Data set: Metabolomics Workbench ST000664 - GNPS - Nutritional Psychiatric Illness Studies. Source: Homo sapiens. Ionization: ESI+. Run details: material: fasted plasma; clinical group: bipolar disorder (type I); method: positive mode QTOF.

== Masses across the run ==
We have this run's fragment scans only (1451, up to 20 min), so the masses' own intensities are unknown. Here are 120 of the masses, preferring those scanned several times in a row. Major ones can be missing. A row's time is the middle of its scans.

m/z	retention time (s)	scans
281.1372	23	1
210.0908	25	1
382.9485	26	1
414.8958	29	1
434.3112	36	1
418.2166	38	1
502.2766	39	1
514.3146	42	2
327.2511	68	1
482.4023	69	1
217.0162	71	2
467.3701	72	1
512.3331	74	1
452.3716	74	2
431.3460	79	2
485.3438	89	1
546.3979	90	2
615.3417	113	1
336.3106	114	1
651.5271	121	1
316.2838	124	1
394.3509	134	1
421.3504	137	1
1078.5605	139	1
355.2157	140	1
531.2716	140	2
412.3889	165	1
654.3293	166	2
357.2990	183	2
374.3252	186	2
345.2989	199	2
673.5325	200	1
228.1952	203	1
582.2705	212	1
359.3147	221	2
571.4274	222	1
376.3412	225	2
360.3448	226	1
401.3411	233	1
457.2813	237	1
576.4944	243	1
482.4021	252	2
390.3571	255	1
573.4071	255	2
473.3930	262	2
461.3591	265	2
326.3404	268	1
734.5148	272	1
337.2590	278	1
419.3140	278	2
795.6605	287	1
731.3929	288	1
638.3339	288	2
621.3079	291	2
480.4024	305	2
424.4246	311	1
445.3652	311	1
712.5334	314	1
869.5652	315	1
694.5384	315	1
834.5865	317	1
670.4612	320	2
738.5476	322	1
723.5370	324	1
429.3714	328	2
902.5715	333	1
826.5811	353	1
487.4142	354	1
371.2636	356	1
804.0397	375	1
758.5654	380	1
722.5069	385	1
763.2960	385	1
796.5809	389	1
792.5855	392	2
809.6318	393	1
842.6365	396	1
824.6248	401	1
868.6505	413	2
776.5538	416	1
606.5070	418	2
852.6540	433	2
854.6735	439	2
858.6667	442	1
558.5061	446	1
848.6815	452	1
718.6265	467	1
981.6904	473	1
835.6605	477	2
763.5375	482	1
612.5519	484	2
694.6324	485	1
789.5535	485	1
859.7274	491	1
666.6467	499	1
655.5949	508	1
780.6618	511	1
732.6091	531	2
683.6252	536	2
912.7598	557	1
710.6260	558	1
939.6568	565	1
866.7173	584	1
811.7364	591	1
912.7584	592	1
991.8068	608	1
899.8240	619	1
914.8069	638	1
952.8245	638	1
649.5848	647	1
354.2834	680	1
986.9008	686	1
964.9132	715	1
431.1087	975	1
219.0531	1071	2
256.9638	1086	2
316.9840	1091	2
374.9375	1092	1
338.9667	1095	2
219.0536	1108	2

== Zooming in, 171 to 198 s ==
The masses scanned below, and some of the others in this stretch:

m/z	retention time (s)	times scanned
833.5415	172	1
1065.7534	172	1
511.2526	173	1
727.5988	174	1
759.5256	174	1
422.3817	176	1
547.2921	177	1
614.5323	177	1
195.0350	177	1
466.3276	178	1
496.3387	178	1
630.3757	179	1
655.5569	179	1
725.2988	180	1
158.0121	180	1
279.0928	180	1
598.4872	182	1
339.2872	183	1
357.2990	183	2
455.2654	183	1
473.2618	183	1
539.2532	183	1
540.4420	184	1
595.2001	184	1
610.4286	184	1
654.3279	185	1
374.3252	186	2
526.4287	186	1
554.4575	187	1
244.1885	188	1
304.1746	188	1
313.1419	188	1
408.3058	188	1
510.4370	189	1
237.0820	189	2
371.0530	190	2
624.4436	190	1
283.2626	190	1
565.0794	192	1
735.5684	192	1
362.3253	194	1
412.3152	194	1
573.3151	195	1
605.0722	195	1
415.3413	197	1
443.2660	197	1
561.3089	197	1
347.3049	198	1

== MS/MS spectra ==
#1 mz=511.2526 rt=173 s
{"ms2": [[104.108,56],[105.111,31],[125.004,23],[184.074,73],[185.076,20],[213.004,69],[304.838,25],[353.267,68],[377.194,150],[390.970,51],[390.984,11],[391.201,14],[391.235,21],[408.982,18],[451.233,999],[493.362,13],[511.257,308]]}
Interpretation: Neutral losses: C2H4O2 to 451.233. Small ions: 104.108 C5H14NO+.

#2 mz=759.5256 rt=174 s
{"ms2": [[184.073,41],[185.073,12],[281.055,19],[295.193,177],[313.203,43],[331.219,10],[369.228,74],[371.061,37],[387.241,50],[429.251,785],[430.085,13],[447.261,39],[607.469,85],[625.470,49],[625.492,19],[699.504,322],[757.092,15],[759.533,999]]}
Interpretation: A weak lead: PC 32:4;O, C40H72NO9P, [M+NH4]+. This scan alone may not settle the call. Estimated probability 0.69.
Assigned peaks:
  184.073 C5H15NO4P+
  699.504 C38H72N2O7P+ (loss of C2H4O2)
  759.533 C40H76N2O9P+ (precursor)

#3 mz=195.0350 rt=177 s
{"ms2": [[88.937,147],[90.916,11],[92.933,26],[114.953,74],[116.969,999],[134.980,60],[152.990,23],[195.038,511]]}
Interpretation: Reads as inorganic or metal-containing ion. Estimated probability 0.80.

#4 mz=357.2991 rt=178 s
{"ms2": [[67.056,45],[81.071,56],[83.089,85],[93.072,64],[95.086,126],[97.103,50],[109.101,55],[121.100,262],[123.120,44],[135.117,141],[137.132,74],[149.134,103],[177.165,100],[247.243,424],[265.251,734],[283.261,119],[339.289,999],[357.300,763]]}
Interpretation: Lipid MG 18:1 (C21H40O4, [M+H]+), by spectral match.
Assigned peaks:
  81.071 C6H9+
  95.086 C7H11+
  109.101 C8H13+
  121.100 C9H13+
  135.117 C10H15+
  137.132 C10H17+
  149.134 C11H17+
  177.165 C13H21+
  247.243 C18H31+
  265.251 C18H33O+ (loss of C3H8O3)
  339.289 C21H39O3+ (loss of H2O)
  357.300 C21H41O4+ (precursor)

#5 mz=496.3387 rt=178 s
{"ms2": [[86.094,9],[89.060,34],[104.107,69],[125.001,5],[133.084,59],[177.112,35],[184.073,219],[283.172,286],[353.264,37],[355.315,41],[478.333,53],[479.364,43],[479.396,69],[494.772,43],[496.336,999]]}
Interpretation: Tentative composition C24H51NO7P+. This scan alone may not settle the call.

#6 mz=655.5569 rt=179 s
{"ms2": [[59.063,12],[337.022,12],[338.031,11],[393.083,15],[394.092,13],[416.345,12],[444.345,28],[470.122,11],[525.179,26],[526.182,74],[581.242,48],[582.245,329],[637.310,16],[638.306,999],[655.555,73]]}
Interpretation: Tentative composition C38H75N2O6+. This ion alone may not settle the call. Much of the strong signal is not assigned to this ion.

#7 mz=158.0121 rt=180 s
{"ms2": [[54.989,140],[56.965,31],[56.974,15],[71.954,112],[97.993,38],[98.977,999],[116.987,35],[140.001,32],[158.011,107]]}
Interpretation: Reads as inorganic or metal-containing ion. Estimated probability 0.80.

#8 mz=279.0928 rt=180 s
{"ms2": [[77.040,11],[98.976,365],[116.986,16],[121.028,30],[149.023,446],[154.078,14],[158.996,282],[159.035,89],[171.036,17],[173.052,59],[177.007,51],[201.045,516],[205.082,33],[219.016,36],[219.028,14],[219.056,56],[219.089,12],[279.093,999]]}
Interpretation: [M+H]+ of C18H15OP: Triphenylphosphine oxide, O=P(c1ccccc1)(c1ccccc1)c1ccccc1, or an isomer much like it.

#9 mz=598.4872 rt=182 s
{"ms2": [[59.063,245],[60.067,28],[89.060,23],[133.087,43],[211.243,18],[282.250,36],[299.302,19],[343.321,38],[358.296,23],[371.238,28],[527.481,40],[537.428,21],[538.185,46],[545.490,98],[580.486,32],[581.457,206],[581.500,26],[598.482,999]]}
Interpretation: Tentative composition C31H68NO9+. This scan alone may not settle the call.

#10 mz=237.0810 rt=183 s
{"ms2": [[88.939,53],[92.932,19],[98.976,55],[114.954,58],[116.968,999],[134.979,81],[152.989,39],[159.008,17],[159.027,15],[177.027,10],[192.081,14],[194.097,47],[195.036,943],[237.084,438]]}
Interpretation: Reads as inorganic or metal-containing ion. Estimated probability 0.93.

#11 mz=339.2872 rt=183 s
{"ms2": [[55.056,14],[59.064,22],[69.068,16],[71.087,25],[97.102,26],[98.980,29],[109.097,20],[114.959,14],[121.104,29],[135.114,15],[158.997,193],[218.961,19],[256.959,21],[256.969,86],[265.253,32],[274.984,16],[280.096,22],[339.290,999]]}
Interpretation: Elutes with scan 4, and the two masses fit one molecule, C21H40O4, as [M+H]+ there and [M+H-H2O]+ here. So this ion is probably C21H39O3+.

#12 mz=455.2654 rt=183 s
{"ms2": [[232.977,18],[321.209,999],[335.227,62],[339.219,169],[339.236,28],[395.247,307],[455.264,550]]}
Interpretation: Tentative formulas, best first: C21H45O6P2+, score 0.14; C21H43O8S+, score 0.09. Neutral losses: C2H4O2 to 395.247.

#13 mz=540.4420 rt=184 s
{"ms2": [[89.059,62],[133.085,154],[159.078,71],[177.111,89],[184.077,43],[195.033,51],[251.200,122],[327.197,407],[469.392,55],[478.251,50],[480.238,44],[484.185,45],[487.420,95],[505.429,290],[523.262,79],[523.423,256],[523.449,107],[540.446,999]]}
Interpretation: Tentative composition C28H62NO8+. This scan alone may not settle the call.

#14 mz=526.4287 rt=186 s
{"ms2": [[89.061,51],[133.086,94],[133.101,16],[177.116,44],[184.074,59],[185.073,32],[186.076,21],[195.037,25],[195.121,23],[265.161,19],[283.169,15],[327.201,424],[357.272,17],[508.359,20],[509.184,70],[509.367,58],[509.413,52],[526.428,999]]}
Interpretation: Likely formula C27H56O8 ([M+NH4]+, ion C27H60NO8+). This scan alone may not settle the call. Estimated probability 0.88.
Assigned peaks:
  186.076 C8H12NO4+
  327.201 C14H31O8+
  526.428 C27H60NO8+ (precursor)
Candidates for C27H56O8 [M+NH4]+, with the chance of each:
  7% CCCCCCCCCCCCCOCCOCCOCCOCCOCCOCCOCCO
  5% CCCCCCCCCCCC(C)OCCOCCOCCOCCOCCOCCOCCO (in silico)
  88% none of these

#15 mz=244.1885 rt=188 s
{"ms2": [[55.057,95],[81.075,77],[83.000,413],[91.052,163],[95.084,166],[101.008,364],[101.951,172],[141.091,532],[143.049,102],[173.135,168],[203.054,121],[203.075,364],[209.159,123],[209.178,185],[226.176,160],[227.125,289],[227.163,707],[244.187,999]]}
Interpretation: Tentative formulas, best first: C13H26NO3+, score 0.85. If right, neutral C13H25NO3, [M+H]+. If C13H26NO3+: peaks explained: 227.163 C13H23O3+, 141.091 C8H13O2+. Neutral losses: NH3 to 227.163.

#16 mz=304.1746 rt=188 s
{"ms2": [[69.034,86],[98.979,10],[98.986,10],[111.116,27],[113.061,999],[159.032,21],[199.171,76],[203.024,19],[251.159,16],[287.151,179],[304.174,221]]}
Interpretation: [M+NH4]+ of C14H22O6, probably C=C(C)C(=O)OCCOCCOCCOC(=O)C(=C)C. Estimated probability 0.79. Class: Carboxylic acids and derivatives.
Assigned peaks:
  69.034 C4H5O+
  113.061 C6H9O2+
  287.151 C14H23O6+ (loss of NH3)
  304.174 C14H26NO6+ (precursor)
Candidates for C14H22O6 [M+NH4]+, with the chance of each:
  79% C=C(C)C(=O)OCCOCCOCCOC(=O)C(=C)C
  21% none of these

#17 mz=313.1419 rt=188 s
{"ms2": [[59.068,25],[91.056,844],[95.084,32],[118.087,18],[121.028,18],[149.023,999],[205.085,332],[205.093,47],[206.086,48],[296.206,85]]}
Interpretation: [M+H]+ of C19H20O4; probably Benzyl butyl phthalate, CCCCOC(=O)c1ccccc1C(=O)OCc1ccccc1 or a near isomer. Estimated probability 0.80. Class: Benzene and substituted derivatives. This scan alone may not settle the call.
Assigned peaks:
  149.023 C8H5O3+
  205.085 C12H13O3+

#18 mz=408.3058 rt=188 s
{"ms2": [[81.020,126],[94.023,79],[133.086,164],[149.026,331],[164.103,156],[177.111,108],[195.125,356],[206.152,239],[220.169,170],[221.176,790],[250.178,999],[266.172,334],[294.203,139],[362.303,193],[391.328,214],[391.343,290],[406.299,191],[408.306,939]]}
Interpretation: Neutral losses: CH2O2 to 362.303.

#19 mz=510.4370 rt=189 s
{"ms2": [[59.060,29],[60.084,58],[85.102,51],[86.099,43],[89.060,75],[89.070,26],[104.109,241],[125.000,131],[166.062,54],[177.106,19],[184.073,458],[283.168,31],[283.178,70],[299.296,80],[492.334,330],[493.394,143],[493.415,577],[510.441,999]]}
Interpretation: Neutral losses: NH3 to 493.415. Small ions: 89.060 C4H9O2+, 85.102 C6H13+.

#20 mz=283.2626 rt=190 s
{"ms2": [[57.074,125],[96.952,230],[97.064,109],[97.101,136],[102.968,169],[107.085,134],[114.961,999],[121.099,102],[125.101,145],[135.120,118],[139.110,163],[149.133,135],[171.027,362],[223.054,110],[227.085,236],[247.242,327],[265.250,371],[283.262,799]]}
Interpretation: The ion is C18H35O2+. Much of the strong signal is not assigned to this ion.

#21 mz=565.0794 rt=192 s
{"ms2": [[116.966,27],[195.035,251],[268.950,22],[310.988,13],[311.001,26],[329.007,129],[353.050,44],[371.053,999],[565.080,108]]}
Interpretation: Tentative formulas, best first: C16H27N2O16P2+, score 0.16.

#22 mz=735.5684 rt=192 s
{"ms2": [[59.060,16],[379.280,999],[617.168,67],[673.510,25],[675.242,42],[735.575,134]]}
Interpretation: The ion is C42H80NaO8+. This scan alone may not settle the call. Estimated probability 0.92.
Assigned peaks:
  379.280 C21H40NaO4+
  735.575 C42H80NaO8+ (precursor)

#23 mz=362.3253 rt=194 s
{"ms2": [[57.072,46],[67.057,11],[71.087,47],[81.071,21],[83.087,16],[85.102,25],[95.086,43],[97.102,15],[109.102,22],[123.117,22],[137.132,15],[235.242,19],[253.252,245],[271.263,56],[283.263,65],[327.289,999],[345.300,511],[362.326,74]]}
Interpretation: Likely the lipid MG 17:0 (C20H40O4, [M+NH4]+). Estimated probability 0.83.
Assigned peaks:
  95.086 C7H11+
  253.252 C17H33O+
  271.263 C17H35O2+ (loss of C3H9NO2)
  283.263 C18H35O2+
  327.289 C20H39O3+ (loss of H2O + NH3)
  345.300 C20H41O4+ (loss of NH3)
  362.326 C20H44NO4+ (precursor)

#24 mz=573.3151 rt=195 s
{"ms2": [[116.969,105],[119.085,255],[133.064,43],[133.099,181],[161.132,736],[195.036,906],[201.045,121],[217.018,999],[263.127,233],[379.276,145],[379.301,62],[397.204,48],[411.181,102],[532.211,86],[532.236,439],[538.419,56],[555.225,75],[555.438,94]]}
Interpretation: Small ions: 161.132 C12H17+, 119.085 C9H11+.

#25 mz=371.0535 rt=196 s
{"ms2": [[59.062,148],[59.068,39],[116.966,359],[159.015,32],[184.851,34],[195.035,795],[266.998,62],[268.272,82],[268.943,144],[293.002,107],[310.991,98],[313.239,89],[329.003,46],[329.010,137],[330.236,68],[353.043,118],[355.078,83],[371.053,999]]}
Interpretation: Reads as metal adduct ion. This scan alone may not settle the call. Estimated probability 0.74.

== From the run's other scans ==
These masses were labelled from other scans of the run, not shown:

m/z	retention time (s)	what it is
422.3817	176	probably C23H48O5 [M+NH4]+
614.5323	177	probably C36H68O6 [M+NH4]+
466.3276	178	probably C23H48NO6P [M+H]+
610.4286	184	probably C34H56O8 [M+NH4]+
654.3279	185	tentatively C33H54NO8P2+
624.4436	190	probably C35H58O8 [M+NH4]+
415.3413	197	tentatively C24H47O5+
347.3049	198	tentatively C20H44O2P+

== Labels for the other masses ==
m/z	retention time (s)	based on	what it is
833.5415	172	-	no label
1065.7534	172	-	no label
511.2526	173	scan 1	no label
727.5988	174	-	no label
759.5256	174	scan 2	tentatively PC 32:4;O, C40H72NO9P [M+NH4]+
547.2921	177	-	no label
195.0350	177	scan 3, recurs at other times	probably an inorganic or metal-containing ion (perhaps background, or a peak's tail)
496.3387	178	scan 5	tentatively C24H51NO7P+
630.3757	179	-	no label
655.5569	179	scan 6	tentatively C38H75N2O6+ (the spectrum may be mixed)
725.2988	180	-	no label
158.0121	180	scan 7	probably an inorganic or metal-containing ion
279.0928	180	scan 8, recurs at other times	likely Triphenylphosphine oxide or an isomer, C18H15OP [M+H]+, usually a lab contaminant (perhaps background, or a peak's tail)
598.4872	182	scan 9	tentatively C31H68NO9+
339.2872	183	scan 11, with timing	probably [M+H-H2O]+ of the molecule that gives 357.2990 (putatively MG 18:1)
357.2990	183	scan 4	putatively MG 18:1, C21H40O4 [M+H]+
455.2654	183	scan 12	no label
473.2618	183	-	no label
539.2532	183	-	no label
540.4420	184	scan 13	tentatively C28H62NO8+, in a PEG-type series, so probably a contaminant
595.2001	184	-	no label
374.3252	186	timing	probably [M+NH4]+ of the molecule that gives 357.2990 (putatively MG 18:1)
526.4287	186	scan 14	probably C27H56O8 [M+NH4]+
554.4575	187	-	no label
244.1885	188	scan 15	no label
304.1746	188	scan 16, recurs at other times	likely C=C(C)C(=O)OCCOCCOCCOC(=O)C(=C)C, C14H22O6 [M+NH4]+, usually a lab contaminant (perhaps background, or a peak's tail)
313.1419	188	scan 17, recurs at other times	likely Benzyl butyl phthalate or an isomer, C19H20O4 [M+H]+, usually a lab contaminant (perhaps background, or a peak's tail)
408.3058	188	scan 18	no label
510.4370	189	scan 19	no label
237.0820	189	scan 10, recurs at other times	probably an inorganic or metal-containing ion (perhaps background, or a peak's tail)
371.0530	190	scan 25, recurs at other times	probably a metal adduct ion (perhaps background, or a peak's tail)
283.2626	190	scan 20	probably C18H35O2+ (the spectrum may be mixed)
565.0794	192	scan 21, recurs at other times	no label (perhaps background, or a peak's tail)
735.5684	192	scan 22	probably C42H80NaO8+
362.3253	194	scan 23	likely MG 17:0, C20H40O4 [M+NH4]+
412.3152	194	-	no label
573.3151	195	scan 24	no label
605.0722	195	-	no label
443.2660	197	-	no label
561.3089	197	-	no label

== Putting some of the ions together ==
- At 183 s, 3 masses probably come from one molecule, putatively MG 18:1 (C21H40O4): 357.2990 [M+H]+, 374.3252 [M+NH4]+ and 339.2872 [M+H-H2O]+.